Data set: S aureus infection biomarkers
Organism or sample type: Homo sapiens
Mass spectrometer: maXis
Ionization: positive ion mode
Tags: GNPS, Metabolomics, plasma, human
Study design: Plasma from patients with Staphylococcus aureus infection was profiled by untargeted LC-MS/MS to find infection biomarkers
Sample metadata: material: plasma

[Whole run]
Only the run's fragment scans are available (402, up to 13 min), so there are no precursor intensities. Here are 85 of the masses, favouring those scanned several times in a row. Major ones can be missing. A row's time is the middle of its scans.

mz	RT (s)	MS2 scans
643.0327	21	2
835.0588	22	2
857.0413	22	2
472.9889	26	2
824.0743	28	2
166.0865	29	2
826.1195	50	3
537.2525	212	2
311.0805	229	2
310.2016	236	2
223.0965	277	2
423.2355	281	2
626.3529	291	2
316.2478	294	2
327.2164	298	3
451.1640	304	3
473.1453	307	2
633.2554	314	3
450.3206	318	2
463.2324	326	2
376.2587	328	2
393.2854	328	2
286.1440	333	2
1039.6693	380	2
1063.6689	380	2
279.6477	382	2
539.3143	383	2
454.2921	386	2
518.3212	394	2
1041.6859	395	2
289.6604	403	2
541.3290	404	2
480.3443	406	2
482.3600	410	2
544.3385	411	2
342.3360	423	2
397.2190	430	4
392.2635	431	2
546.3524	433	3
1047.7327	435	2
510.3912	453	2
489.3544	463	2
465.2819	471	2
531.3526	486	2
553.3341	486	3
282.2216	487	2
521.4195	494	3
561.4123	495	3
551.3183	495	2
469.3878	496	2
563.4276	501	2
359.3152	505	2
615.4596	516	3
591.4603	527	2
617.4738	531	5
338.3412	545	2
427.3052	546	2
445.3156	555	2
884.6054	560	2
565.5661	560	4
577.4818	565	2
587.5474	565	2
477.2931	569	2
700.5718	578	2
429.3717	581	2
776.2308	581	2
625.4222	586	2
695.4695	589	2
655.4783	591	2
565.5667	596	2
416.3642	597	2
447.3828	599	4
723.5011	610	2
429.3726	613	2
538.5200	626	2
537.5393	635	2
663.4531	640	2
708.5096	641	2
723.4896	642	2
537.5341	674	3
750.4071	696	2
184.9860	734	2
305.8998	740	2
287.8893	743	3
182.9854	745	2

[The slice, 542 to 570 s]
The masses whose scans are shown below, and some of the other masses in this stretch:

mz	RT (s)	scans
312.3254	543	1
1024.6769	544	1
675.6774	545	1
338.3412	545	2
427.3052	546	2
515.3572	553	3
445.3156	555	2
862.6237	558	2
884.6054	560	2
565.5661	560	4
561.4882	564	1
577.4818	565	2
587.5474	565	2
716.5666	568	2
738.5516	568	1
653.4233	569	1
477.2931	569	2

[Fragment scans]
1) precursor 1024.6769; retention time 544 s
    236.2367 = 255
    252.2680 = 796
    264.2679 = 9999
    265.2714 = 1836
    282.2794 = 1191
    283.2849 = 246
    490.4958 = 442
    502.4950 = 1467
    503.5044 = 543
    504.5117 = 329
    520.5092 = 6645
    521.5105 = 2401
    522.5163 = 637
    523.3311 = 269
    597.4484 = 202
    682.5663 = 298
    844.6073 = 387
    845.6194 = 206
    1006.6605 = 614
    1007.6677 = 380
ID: Composition C52H98NO18+; not identified further. This scan alone may not settle the call.

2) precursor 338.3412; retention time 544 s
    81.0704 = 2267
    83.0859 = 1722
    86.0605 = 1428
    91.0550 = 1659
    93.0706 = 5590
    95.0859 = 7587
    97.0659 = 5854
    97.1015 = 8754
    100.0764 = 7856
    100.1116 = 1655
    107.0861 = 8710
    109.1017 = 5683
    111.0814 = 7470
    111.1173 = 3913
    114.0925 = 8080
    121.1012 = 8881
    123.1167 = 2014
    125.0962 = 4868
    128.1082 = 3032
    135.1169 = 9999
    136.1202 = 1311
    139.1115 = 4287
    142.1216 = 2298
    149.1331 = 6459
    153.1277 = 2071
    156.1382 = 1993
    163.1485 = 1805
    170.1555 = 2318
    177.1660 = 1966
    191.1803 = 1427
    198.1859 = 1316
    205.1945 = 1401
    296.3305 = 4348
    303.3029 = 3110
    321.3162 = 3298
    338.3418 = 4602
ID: A weak lead: FA 22:1 amide, C22H43NO, [M+H]+. Estimated probability 0.51.
Peak formulas, by exact mass: 81.0704: C6H9+; 83.0859: C6H11+; 86.0605: C4H8NO+; 91.0550: C7H7+; 93.0706: C7H9+; 95.0859: C7H11+; 97.0659: C6H9O+; 97.1015: C7H13+; 100.0764: C5H10NO+; 100.1116: C6H14N+; 107.0861: C8H11+; 109.1017: C8H13+; 111.0814: C7H11O+; 111.1173: C8H15+; 114.0925: C6H12NO+; 121.1012: C9H13+; 123.1167: C9H15+; 125.0962: C8H13O+; 135.1169: C10H15+; 139.1115: C9H15O+ (loss of C13H29N); 149.1331: C11H17+; 153.1277: C10H17O+ (loss of C12H27N); 156.1382: C9H18NO+ (loss of C13H26); 163.1485: C12H19+; 198.1859: C12H24NO+ (loss of C10H20); 296.3305: C20H42N+ (loss of C2H2O); 321.3162: C22H41O+ (loss of NH3); 338.3418: precursor

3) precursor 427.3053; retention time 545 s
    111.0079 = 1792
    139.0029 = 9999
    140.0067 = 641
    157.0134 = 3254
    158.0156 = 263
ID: Best ion formula, uncertain: C24H43O6+. This ion alone may not settle the call. Estimated probability 0.56.
Peak formulas, by exact mass: 111.0079: C5H3O3+; 157.0134: C6H5O5+

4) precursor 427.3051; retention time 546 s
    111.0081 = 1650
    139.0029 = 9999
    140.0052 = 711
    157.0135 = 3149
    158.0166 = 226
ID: Fragments with one fitting formula: 157.0135 C6H5O5+, 111.0081 C5H3O3+. No confident formula. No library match.

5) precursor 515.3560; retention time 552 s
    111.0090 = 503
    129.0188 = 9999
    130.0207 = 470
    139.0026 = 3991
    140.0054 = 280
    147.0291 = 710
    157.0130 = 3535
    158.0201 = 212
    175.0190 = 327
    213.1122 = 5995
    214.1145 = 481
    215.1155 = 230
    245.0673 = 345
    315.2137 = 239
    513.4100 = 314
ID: Likely Butyryl trihexyl citrate, CCCCCCOC(=O)CC(CC(=O)OCCCCCC)(OC(=O)CCC)C(=O)OCCCCCC (C28H50O8, [M+H]+). Estimated probability 0.81. Likely class: Carboxylic acids and derivatives.
Peak formulas, by exact mass: 129.0188: C5H5O4+; 147.0291: C5H7O5+; 157.0130: C6H5O5+; 213.1122: C11H17O4+
Possible structures for C28H50O8 [M+H]+ (probability): Butyryl trihexyl citrate, CCCCCCOC(=O)CC(CC(=O)OCCCCCC)(OC(=O)CCC)C(=O)OCCCCCC, p=0.81; none of these, p=0.19

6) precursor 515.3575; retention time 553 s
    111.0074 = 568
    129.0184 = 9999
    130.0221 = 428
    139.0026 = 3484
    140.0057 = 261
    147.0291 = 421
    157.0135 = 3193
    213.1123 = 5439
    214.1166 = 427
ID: Likely Butyryl trihexyl citrate, CCCCCCOC(=O)CC(CC(=O)OCCCCCC)(OC(=O)CCC)C(=O)OCCCCCC (C28H50O8, [M+H]+). Estimated probability 0.81. Likely class: Carboxylic acids and derivatives.
Peak formulas, by exact mass: 111.0074: C5H3O3+; 129.0184: C5H5O4+; 147.0291: C5H7O5+; 157.0135: C6H5O5+; 213.1123: C11H17O4+
Possible structures for C28H50O8 [M+H]+ (probability): Butyryl trihexyl citrate, CCCCCCOC(=O)CC(CC(=O)OCCCCCC)(OC(=O)CCC)C(=O)OCCCCCC, p=0.81; none of these, p=0.19

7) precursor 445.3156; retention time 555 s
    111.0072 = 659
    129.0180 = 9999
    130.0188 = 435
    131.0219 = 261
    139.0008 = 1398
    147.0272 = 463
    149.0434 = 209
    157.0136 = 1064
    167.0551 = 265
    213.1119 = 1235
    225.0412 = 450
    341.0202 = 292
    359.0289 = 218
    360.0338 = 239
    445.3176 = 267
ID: Fragments with one fitting formula: 157.0136 C6H5O5+, 111.0072 C5H3O3+. No confident formula. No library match.

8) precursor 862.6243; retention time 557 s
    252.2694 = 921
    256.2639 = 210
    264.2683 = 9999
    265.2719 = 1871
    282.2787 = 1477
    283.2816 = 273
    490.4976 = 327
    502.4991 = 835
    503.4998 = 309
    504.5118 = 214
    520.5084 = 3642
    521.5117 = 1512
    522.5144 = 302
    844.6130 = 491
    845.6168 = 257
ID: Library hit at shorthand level: Hex2Cer 18:1;O2/16:0 | C46H87NO13 | [M+H]+. Belongs to dihexosylceramide.
Peak formulas, by exact mass: 252.2694: C17H34N+; 256.2639: C16H34NO+; 264.2683: C18H34N+; 282.2787: C18H36NO+; 490.4976: C33H64NO+; 502.4991: C34H64NO+; 520.5084: C34H66NO2+; 844.6130: C46H86NO12+ (loss of H2O)

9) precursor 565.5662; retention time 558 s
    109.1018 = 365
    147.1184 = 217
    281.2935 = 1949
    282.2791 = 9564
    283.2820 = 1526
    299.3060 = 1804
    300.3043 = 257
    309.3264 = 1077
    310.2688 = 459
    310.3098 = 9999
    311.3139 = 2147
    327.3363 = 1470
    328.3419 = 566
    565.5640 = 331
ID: Likely N-[2-(hexadecanoylamino)ethyl]octadecanamide, CCCCCCCCCCCCCCCCCC(=O)NCCNC(=O)CCCCCCCCCCCCCCC or a close isomer (C36H72N2O2, [M+H]+). Estimated probability 0.72.
Peak formulas, by exact mass: 282.2791: C18H36NO+; 299.3060: C18H39N2O+; 309.3264: C20H41N2+; 310.3098: C20H40NO+; 327.3363: C20H43N2O+; 565.5640: precursor

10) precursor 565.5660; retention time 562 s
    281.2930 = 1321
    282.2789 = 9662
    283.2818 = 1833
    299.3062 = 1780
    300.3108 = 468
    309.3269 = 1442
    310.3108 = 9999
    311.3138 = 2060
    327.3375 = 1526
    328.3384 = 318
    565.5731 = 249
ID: Likely N-[2-(hexadecanoylamino)ethyl]octadecanamide, CCCCCCCCCCCCCCCCCC(=O)NCCNC(=O)CCCCCCCCCCCCCCC or a close isomer (C36H72N2O2, [M+H]+). Estimated probability 0.73. Likely class: Fatty Acyls.
Peak formulas, by exact mass: 282.2789: C18H36NO+; 299.3062: C18H39N2O+; 309.3269: C20H41N2+; 310.3108: C20H40NO+; 327.3375: C20H43N2O+; 565.5731: precursor

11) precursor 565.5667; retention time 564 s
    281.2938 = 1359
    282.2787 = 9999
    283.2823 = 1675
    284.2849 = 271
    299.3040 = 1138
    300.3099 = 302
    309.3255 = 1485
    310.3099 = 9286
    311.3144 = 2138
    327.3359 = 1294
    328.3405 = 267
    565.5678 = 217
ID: Likely N-[2-(hexadecanoylamino)ethyl]octadecanamide, CCCCCCCCCCCCCCCCCC(=O)NCCNC(=O)CCCCCCCCCCCCCCC or a close isomer (C36H72N2O2, [M+H]+). Estimated probability 0.72. Likely class: Fatty Acyls. This scan alone may not settle the call.
Peak formulas, by exact mass: 282.2787: C18H36NO+; 310.3099: C20H40NO+; 565.5678: precursor

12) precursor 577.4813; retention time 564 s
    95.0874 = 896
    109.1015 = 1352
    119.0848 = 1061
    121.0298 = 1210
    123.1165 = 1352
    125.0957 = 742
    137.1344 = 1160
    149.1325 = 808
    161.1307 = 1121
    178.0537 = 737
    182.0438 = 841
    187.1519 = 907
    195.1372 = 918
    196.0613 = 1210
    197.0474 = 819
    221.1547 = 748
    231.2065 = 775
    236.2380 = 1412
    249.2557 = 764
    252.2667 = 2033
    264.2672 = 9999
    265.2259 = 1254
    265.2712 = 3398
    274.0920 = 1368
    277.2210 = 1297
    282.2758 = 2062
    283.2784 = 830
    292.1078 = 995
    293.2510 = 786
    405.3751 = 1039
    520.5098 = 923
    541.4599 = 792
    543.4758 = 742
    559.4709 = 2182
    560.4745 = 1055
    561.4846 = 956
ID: Best ion formula, uncertain: C36H65O5+. Some main peaks are unassigned, so the spectrum may be mixed.

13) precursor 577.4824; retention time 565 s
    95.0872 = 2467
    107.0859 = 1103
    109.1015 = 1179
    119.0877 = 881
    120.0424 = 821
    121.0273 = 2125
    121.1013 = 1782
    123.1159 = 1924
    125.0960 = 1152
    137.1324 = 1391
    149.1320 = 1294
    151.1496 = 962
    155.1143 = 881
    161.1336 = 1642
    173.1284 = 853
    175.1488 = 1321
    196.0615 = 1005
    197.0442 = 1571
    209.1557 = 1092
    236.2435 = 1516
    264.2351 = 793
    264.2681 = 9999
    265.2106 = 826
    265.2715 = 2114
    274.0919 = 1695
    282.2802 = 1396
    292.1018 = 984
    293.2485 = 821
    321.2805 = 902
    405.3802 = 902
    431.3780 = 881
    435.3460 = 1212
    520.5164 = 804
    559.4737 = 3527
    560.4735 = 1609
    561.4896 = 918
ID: Best ion formula, uncertain: C36H65O5+. Some main peaks are unassigned, so the spectrum may be mixed.

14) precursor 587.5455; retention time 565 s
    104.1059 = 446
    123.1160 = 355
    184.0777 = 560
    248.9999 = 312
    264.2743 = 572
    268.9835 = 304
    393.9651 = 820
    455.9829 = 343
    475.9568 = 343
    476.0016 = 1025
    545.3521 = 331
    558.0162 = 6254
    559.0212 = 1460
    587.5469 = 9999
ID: Comes out with scan 9, and together they fit one molecule, C36H72N2O2, as [M+H]+ there and [M+Na]+ here. The ion is then C36H72N2NaO2+.

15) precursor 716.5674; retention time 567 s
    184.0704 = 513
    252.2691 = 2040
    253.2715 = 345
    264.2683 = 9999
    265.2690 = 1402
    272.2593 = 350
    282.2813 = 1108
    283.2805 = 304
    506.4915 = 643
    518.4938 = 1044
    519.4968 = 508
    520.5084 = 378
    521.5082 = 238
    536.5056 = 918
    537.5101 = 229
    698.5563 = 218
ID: Likely formula C40H77NO9 ([M+H]+, ion C40H78NO9+). Estimated probability 1.00. Likely class: Sphingolipids.
Peak formulas, by exact mass: 252.2691: C17H34N+; 264.2683: C18H34N+; 518.4938: C34H64NO2+ (loss of C6H14O7); 536.5056: C34H66NO3+ (loss of C6H12O6)

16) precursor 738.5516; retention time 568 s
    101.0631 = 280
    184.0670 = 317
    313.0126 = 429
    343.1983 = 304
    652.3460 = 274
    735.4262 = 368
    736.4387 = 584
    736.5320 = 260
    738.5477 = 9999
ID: Composition C40H77NNaO9+; not identified further. This ion alone may not settle the call.

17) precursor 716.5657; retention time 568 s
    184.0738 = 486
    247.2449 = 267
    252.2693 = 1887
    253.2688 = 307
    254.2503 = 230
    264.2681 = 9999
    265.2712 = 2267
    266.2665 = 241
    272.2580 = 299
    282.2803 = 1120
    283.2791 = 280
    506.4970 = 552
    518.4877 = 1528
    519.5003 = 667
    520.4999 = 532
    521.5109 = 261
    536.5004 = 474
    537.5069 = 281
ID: Probably HexCer 34:1;O3, C40H77NO9, as [M+H]+. Estimated probability 0.71.
Peak formulas, by exact mass: 252.2693: C17H34N+; 264.2681: C18H34N+; 282.2803: C18H36NO+; 518.4877: C38H62+•

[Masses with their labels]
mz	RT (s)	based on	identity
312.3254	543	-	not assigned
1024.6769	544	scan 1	probably C52H98NO18+
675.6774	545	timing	probably [2M+H]+ of the molecule that gives 338.3412 (tentatively FA 22:1 amide), usually a lab contaminant
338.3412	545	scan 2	tentatively FA 22:1 amide, C22H43NO [M+H]+, usually a lab contaminant
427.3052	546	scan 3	tentatively C24H43O6+
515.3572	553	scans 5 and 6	likely Butyryl trihexyl citrate, C28H50O8 [M+H]+, usually a lab contaminant
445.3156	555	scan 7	not assigned
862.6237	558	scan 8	putatively Hex2Cer 18:1;O2/16:0, C46H87NO13 [M+H]+
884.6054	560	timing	probably [M+Na]+ of the molecule that gives 862.6237 (putatively Hex2Cer 18:1;O2/16:0)
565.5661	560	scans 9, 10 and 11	likely N-[2-(hexadecanoylamino)ethyl]octadecanamide or an isomer, C36H72N2O2 [M+H]+, usually a lab contaminant
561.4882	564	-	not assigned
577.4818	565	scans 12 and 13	tentatively C36H65O5+ (the spectrum may be mixed)
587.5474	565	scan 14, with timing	probably [M+Na]+ of the molecule that gives 565.5661 (likely N-[2-(hexadecanoylamino)ethyl]octadecanamide or an isomer), usually a lab contaminant
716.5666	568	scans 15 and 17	likely HexCer 34:1;O3, C40H77NO9 [M+H]+
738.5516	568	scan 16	probably C40H77NNaO9+
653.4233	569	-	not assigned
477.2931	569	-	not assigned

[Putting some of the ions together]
- At 545 s, 2 masses probably come from one molecule, tentatively FA 22:1 amide (C22H43NO), usually a lab contaminant: 338.3412 [M+H]+ and 675.6774 [2M+H]+.
- At 558 s, 2 masses probably come from one molecule, putatively Hex2Cer 18:1;O2/16:0 (C46H87NO13): 862.6237 [M+H]+ and 884.6054 [M+Na]+.
- At 560 s, 2 masses probably come from one molecule, likely N-[2-(hexadecanoylamino)ethyl]octadecanamide or an isomer (C36H72N2O2), usually a lab contaminant: 565.5661 [M+H]+ and 587.5474 [M+Na]+.